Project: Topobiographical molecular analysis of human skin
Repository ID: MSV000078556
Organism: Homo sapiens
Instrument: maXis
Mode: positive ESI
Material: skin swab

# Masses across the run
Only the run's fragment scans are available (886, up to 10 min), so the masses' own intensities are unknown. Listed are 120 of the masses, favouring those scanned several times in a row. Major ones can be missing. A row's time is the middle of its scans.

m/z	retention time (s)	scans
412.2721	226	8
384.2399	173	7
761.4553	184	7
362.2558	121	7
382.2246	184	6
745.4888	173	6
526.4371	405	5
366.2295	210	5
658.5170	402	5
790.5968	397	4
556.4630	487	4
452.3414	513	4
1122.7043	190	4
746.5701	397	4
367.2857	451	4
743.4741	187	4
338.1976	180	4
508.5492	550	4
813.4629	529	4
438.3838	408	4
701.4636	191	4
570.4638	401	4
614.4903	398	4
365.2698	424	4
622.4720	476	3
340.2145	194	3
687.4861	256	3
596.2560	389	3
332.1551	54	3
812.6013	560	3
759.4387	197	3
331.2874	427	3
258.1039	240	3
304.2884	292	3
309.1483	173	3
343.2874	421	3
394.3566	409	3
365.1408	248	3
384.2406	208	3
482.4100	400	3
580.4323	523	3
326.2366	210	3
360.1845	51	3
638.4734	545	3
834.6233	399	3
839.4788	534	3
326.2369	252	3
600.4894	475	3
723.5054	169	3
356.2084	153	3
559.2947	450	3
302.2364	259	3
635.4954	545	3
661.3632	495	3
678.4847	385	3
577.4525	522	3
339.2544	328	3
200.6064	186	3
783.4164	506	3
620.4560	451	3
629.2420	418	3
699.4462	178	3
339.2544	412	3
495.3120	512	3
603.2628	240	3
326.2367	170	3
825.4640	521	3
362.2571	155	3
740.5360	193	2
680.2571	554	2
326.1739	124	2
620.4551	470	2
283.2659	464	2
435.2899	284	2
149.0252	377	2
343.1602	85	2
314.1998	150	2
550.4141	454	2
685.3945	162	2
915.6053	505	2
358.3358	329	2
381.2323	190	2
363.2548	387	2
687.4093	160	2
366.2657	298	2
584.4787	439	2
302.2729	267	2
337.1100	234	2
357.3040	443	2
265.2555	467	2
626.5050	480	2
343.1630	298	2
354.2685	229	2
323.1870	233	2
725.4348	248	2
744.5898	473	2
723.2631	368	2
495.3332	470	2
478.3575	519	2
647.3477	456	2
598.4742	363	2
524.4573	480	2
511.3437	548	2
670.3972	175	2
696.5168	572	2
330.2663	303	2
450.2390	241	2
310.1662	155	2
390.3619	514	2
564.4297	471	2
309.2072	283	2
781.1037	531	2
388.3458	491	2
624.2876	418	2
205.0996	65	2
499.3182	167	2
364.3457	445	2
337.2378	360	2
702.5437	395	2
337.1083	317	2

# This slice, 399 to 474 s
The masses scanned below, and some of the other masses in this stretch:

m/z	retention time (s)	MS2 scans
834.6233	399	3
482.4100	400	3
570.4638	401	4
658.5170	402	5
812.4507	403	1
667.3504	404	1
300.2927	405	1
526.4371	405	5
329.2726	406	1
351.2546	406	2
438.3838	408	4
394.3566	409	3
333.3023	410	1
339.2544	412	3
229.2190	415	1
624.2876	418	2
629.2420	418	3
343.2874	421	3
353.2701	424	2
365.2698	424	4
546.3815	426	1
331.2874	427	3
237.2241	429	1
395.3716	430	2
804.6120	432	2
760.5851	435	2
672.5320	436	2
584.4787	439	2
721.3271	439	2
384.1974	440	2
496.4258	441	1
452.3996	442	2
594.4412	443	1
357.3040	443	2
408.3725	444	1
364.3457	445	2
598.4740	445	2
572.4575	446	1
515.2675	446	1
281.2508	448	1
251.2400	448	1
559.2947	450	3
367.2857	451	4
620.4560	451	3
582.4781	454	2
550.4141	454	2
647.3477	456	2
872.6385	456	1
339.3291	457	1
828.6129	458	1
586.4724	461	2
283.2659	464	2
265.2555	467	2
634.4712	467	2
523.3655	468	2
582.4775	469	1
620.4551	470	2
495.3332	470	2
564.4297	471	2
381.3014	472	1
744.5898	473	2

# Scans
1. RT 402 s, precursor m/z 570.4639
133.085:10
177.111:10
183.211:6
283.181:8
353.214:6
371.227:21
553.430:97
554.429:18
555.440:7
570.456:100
Ion formula probably C29H64NO9+.
Possible structures for C29H60O9 [M+NH4]+ (probability): CCCCCCCCCCCCCOCCOCCOCCOCCOCCOCCOCCOCCO (0.27); CC(C)CCCCCCCCCCOCCOCCOCCOCCOCCOCCOCCOCCO (0.04); other (0.69)
Fragment ions: m/z 133.085 C6H13O3+; m/z 177.111 C8H17O4+; m/z 183.211 C13H27+; m/z 371.227 C16H35O9+ (C13H29N lost); m/z 553.430 C29H61O9+ (NH3 lost); m/z 554.429 C28H60NO9+ (CH4 lost); m/z 570.456 precursor

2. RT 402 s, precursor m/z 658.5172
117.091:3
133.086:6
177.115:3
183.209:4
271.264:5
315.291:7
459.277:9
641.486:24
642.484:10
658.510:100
Ion formula probably C33H72NO11+.
Fragment ions: m/z 117.091 C6H13O2+; m/z 133.086 C6H13O3+; m/z 183.209 C13H27+; m/z 271.264 C17H35O2+; m/z 459.277 C20H43O11+ (C13H29N lost); m/z 641.486 C33H69O11+ (NH3 lost); m/z 658.510 precursor

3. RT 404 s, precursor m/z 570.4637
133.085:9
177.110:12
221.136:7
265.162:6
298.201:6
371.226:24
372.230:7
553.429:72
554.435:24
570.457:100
Ion formula probably C29H64NO9+.
Possible structures for C29H60O9 [M+NH4]+ (probability): CCCCCCCCCCCCCOCCOCCOCCOCCOCCOCCOCCOCCO (0.28); CC(C)CCCCCCCCCCOCCOCCOCCOCCOCCOCCOCCOCCO (0.04); other (0.68)
Fragment ions: m/z 133.085 C6H13O3+; m/z 177.110 C8H17O4+; m/z 221.136 C10H21O5+; m/z 265.162 C12H25O6+; m/z 298.201 C16H28NO4+; m/z 371.226 C16H35O9+ (C13H29N lost); m/z 553.429 C29H61O9+ (NH3 lost); m/z 570.457 precursor

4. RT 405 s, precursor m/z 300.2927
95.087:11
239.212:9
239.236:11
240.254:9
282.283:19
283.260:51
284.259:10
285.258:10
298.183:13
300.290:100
Ion formula probably C18H38NO2+.

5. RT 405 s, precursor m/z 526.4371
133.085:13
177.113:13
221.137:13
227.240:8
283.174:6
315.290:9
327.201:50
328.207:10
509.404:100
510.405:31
C27H60NO8+; most likely C27H56O8 as [M+NH4]+. No structure assigned. Class: Organooxygen compounds.
Possible structures for C27H56O8 [M+NH4]+ (probability): CCCCCCCCCCCCCOCCOCCOCCOCCOCCOCCOCCO (0.22); CC(C)CCCCCCCCCCOCCOCCOCCOCCOCCOCCOCCO (0.16); other (0.62)
Fragment ions: m/z 283.174 C12H27O7+; m/z 327.201 C14H31O8+ (C13H29N lost); m/z 509.404 C27H57O8+ (NH3 lost)

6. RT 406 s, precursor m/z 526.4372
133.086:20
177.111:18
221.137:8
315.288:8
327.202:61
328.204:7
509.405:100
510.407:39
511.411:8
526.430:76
C27H60NO8+; most likely C27H56O8 as [M+NH4]+. No structure assigned. Class: Organooxygen compounds.
Possible structures for C27H56O8 [M+NH4]+ (probability): CCCCCCCCCCCCCOCCOCCOCCOCCOCCOCCOCCO (0.23); CC(C)CCCCCCCCCCOCCOCCOCCOCCOCCOCCOCCO (0.16); other (0.61)
Fragment ions: m/z 327.202 C14H31O8+ (C13H29N lost); m/z 509.405 C27H57O8+ (NH3 lost); m/z 526.430 precursor

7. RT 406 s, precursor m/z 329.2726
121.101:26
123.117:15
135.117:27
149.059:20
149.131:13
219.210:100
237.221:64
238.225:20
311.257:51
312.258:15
Likely the lipid MG 16:1 (C19H36O4, [M+H]+).
Fragment ions: m/z 121.101 C9H13+; m/z 123.117 C9H15+; m/z 135.117 C10H15+; m/z 149.131 C11H17+; m/z 219.210 C16H27+; m/z 237.221 C16H29O+ (C3H8O3 lost); m/z 311.257 C19H35O3+ (H2O lost)

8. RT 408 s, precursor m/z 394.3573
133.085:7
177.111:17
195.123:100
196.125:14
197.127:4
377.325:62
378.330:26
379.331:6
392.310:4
C21H48NO5+; most likely C21H44O5 as [M+NH4]+. No structure assigned. Class: Organooxygen compounds.
Possible structures for C21H44O5 [M+NH4]+ (probability): 2-[2-[2-(2-tridecoxyethoxy)ethoxy]ethoxy]ethanol, CCCCCCCCCCCCCOCCOCCOCCOCCO (0.24); 2-[2-[2-[2-(11-methyldodecoxy)ethoxy]ethoxy]ethoxy]ethanol, CC(C)CCCCCCCCCCOCCOCCOCCOCCO (0.03); other (0.73)
Fragment ions: m/z 195.123 C8H19O5+ (C13H29N lost); m/z 377.325 C21H45O5+ (NH3 lost)

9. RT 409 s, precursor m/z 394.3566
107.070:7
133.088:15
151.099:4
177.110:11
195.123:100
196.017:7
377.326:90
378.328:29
C21H48NO5+; most likely C21H44O5 as [M+NH4]+. No structure assigned.
Possible structures for C21H44O5 [M+NH4]+ (probability): 2-[2-[2-(2-tridecoxyethoxy)ethoxy]ethoxy]ethanol, CCCCCCCCCCCCCOCCOCCOCCOCCO (0.10); other (0.90)
Fragment ions: m/z 107.070 C4H11O3+; m/z 195.123 C8H19O5+ (C13H29N lost); m/z 377.326 C21H45O5+ (NH3 lost)

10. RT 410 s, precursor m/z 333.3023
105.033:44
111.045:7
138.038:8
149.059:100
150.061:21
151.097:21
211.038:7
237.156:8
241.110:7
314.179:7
Ion formula probably C19H41O4+. This scan alone may not settle the call.

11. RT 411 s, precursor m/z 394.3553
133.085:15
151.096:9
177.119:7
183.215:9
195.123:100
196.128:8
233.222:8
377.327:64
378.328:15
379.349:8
C21H48NO5+; most likely C21H44O5 as [M+NH4]+. No structure assigned.
Possible structures for C21H44O5 [M+NH4]+ (probability): 2-[2-[2-(2-tridecoxyethoxy)ethoxy]ethoxy]ethanol, CCCCCCCCCCCCCOCCOCCOCCOCCO (0.10); other (0.90)
Fragment ions: m/z 151.096 C6H15O4+; m/z 195.123 C8H19O5+ (C13H29N lost); m/z 377.327 C21H45O5+ (NH3 lost)

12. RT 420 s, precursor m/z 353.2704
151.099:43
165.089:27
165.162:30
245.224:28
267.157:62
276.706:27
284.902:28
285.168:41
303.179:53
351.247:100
Ion formula probably C21H37O4+. This scan alone may not settle the call.

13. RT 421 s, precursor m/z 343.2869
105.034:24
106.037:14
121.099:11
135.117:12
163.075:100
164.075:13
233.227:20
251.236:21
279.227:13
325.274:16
Ion formula probably C20H39O4+. This scan alone may not settle the call.

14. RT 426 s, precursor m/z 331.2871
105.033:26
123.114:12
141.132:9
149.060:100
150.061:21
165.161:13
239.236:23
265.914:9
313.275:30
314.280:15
Ion formula probably C19H39O4+.

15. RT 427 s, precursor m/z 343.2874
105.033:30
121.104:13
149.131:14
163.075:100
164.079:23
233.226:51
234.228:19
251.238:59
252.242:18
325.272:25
Ion formula probably C20H39O4+.
Fragment ions: m/z 105.033 C7H5O+; m/z 149.131 C11H17+; m/z 233.226 C17H29+; m/z 251.238 C17H31O+ (C3H8O3 lost); m/z 325.272 C20H37O3+ (H2O lost)

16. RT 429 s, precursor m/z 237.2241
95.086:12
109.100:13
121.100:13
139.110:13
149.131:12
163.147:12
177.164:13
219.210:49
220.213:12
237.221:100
Ion formula probably C16H29O+.
Possible structures for C16H28O [M+H]+ (probability): Ambroxide, CC1(C)CCCC2(C)C1CCC1(C)OCCC12 (0.12); other (0.88)
Fragment ions: m/z 95.086 C7H11+ (C9H18O lost); m/z 109.100 C8H13+ (C8H16O lost); m/z 121.100 C9H13+ (C7H16O lost); m/z 139.110 C9H15O+ (C7H14 lost); m/z 149.131 C11H17+ (C5H12O lost); m/z 163.147 C12H19+ (C4H10O lost); m/z 177.164 C13H21+ (C3H8O lost); m/z 219.210 C16H27+ (H2O lost); m/z 237.221 precursor

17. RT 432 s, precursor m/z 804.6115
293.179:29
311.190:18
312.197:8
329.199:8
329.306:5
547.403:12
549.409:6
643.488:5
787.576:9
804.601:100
Ion formula probably C40H86NO14+. This scan alone may not settle the call.

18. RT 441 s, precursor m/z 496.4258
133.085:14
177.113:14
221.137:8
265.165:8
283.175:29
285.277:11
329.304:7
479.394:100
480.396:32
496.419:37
[M+NH4]+ of C26H54O7; a weak lead is 3,6,9,12,15,18-Hexaoxadotriacontan-1-ol, CCCCCCCCCCCCCCOCCOCCOCCOCCOCCOCCO or something close to it. Class: Organooxygen compounds.
Fragment ions: m/z 265.165 C12H25O6+; m/z 283.175 C12H27O7+; m/z 479.394 C26H55O7+ (NH3 lost); m/z 496.419 precursor

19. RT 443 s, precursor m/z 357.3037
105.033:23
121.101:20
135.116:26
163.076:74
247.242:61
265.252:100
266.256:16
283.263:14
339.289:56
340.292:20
A weak lead: MG 18:1, C21H40O4, [M+H]+.
Fragment ions: m/z 105.033 C7H5O+; m/z 121.101 C9H13+; m/z 135.116 C10H15+; m/z 247.242 C18H31+; m/z 265.252 C18H33O+ (C3H8O3 lost); m/z 283.263 C18H35O2+ (C3H6O2 lost); m/z 339.289 C21H39O3+ (H2O lost)

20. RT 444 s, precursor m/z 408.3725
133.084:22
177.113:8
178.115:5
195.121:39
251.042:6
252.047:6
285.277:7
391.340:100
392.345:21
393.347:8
[M+NH4]+ of C22H46O5; a weak lead is 2-[2-[2-(2-tetradecoxyethoxy)ethoxy]ethoxy]ethanol, CCCCCCCCCCCCCCOCCOCCOCCOCCO or something close to it. Class: Organooxygen compounds.
Fragment ions: m/z 195.121 C8H19O5+; m/z 391.340 C22H47O5+ (NH3 lost)

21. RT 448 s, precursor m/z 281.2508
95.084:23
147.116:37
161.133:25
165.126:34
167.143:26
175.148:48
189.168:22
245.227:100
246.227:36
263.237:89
Ion formula probably C18H33O2+.
Fragment ions: m/z 95.084 C7H11+ (C11H22O2 lost); m/z 147.116 C11H15+; m/z 165.126 C11H17O+ (C7H16O lost); m/z 167.143 C11H19O+ (C7H14O lost); m/z 245.227 C18H29+ (2 H2O lost); m/z 263.237 C18H31O+ (H2O lost)

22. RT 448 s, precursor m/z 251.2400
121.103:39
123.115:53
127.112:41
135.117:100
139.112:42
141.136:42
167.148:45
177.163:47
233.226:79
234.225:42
Ion formula probably C17H31O+.

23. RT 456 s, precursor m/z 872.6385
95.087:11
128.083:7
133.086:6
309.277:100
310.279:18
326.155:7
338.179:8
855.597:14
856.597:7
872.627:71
Ion formula probably C48H91NO10P+.
Fragment ions: m/z 309.277 C20H37O2+; m/z 855.597 C48H88O10P+ (NH3 lost); m/z 856.597 C47H87NO10P+ (CH4 lost); m/z 872.627 precursor

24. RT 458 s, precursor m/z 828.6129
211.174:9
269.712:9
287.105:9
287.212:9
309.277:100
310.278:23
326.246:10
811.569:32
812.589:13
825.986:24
Ion formula probably C46H87NO9P+. Another ion of the same compound would help confirm this.
Fragment ions: m/z 309.277 C20H37O2+

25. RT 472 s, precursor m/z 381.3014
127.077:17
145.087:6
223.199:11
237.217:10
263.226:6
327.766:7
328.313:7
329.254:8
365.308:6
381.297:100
Ion formula probably C23H41O4+. Another ion of the same compound would help confirm this.

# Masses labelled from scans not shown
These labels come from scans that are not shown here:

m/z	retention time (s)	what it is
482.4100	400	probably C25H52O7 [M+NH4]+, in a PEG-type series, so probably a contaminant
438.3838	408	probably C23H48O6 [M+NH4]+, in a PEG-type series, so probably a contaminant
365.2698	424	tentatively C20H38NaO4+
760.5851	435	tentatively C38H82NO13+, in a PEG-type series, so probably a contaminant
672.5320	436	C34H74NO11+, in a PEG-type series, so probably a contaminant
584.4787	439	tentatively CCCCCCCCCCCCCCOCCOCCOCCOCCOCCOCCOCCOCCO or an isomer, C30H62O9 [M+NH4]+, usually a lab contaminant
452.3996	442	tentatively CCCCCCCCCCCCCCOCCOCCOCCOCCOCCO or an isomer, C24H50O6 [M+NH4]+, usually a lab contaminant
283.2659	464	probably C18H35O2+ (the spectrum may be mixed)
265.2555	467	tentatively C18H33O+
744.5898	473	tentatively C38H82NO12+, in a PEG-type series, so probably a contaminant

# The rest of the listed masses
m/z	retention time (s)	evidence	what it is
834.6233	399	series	likely a PEG-type polymer or detergent, one of a series with steps of C2H4O
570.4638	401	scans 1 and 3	tentatively C29H64NO9+, in a PEG-type series, so probably a contaminant
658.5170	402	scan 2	tentatively C33H72NO11+, in a PEG-type series, so probably a contaminant
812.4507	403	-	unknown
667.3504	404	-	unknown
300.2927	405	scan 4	tentatively C18H38NO2+
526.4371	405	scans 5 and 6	probably C27H56O8 [M+NH4]+, in a PEG-type series, so probably a contaminant
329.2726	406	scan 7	likely MG 16:1, C19H36O4 [M+H]+
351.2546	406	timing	probably [M+Na]+ of the molecule that gives 329.2726 (likely MG 16:1)
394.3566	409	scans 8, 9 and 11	probably C21H44O5 [M+NH4]+, in a PEG-type series, so probably a contaminant
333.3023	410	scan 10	tentatively C19H41O4+
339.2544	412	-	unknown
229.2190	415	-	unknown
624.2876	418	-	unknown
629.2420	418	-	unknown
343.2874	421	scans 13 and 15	tentatively C20H39O4+
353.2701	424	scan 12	tentatively C21H37O4+
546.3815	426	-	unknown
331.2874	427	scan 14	tentatively C19H39O4+
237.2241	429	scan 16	tentatively C16H29O+
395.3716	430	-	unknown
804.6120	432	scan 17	tentatively C40H86NO14+, in a PEG-type series, so probably a contaminant
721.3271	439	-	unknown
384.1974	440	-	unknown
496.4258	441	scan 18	tentatively 3,6,9,12,15,18-Hexaoxadotriacontan-1-ol or an isomer, C26H54O7 [M+NH4]+, usually a lab contaminant
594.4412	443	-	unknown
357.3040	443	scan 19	tentatively MG 18:1, C21H40O4 [M+H]+
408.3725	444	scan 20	tentatively 2-[2-[2-(2-tetradecoxyethoxy)ethoxy]ethoxy]ethanol or an isomer, C22H46O5 [M+NH4]+, usually a lab contaminant
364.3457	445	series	likely a PEG-type polymer or detergent, one of a series with steps of C2H4O
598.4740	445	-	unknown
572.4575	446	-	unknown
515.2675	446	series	likely a PEG-type polymer or detergent, one of a series with steps of C2H4O
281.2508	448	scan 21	tentatively C18H33O2+
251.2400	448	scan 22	tentatively C17H31O+
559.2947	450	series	likely a PEG-type polymer or detergent, one of a series with steps of C2H4O
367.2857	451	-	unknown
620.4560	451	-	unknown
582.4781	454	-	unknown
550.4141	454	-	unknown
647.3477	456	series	likely a PEG-type polymer or detergent, one of a series with steps of C2H4O
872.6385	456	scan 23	tentatively C48H91NO10P+
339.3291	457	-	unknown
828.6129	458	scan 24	tentatively C46H87NO9P+
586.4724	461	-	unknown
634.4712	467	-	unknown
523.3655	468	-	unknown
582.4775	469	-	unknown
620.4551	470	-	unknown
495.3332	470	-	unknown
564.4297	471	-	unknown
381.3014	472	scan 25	tentatively C23H41O4+

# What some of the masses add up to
- At 406 s, 2 masses probably come from one molecule, likely MG 16:1 (C19H36O4): 329.2726 [M+H]+ and 351.2546 [M+Na]+.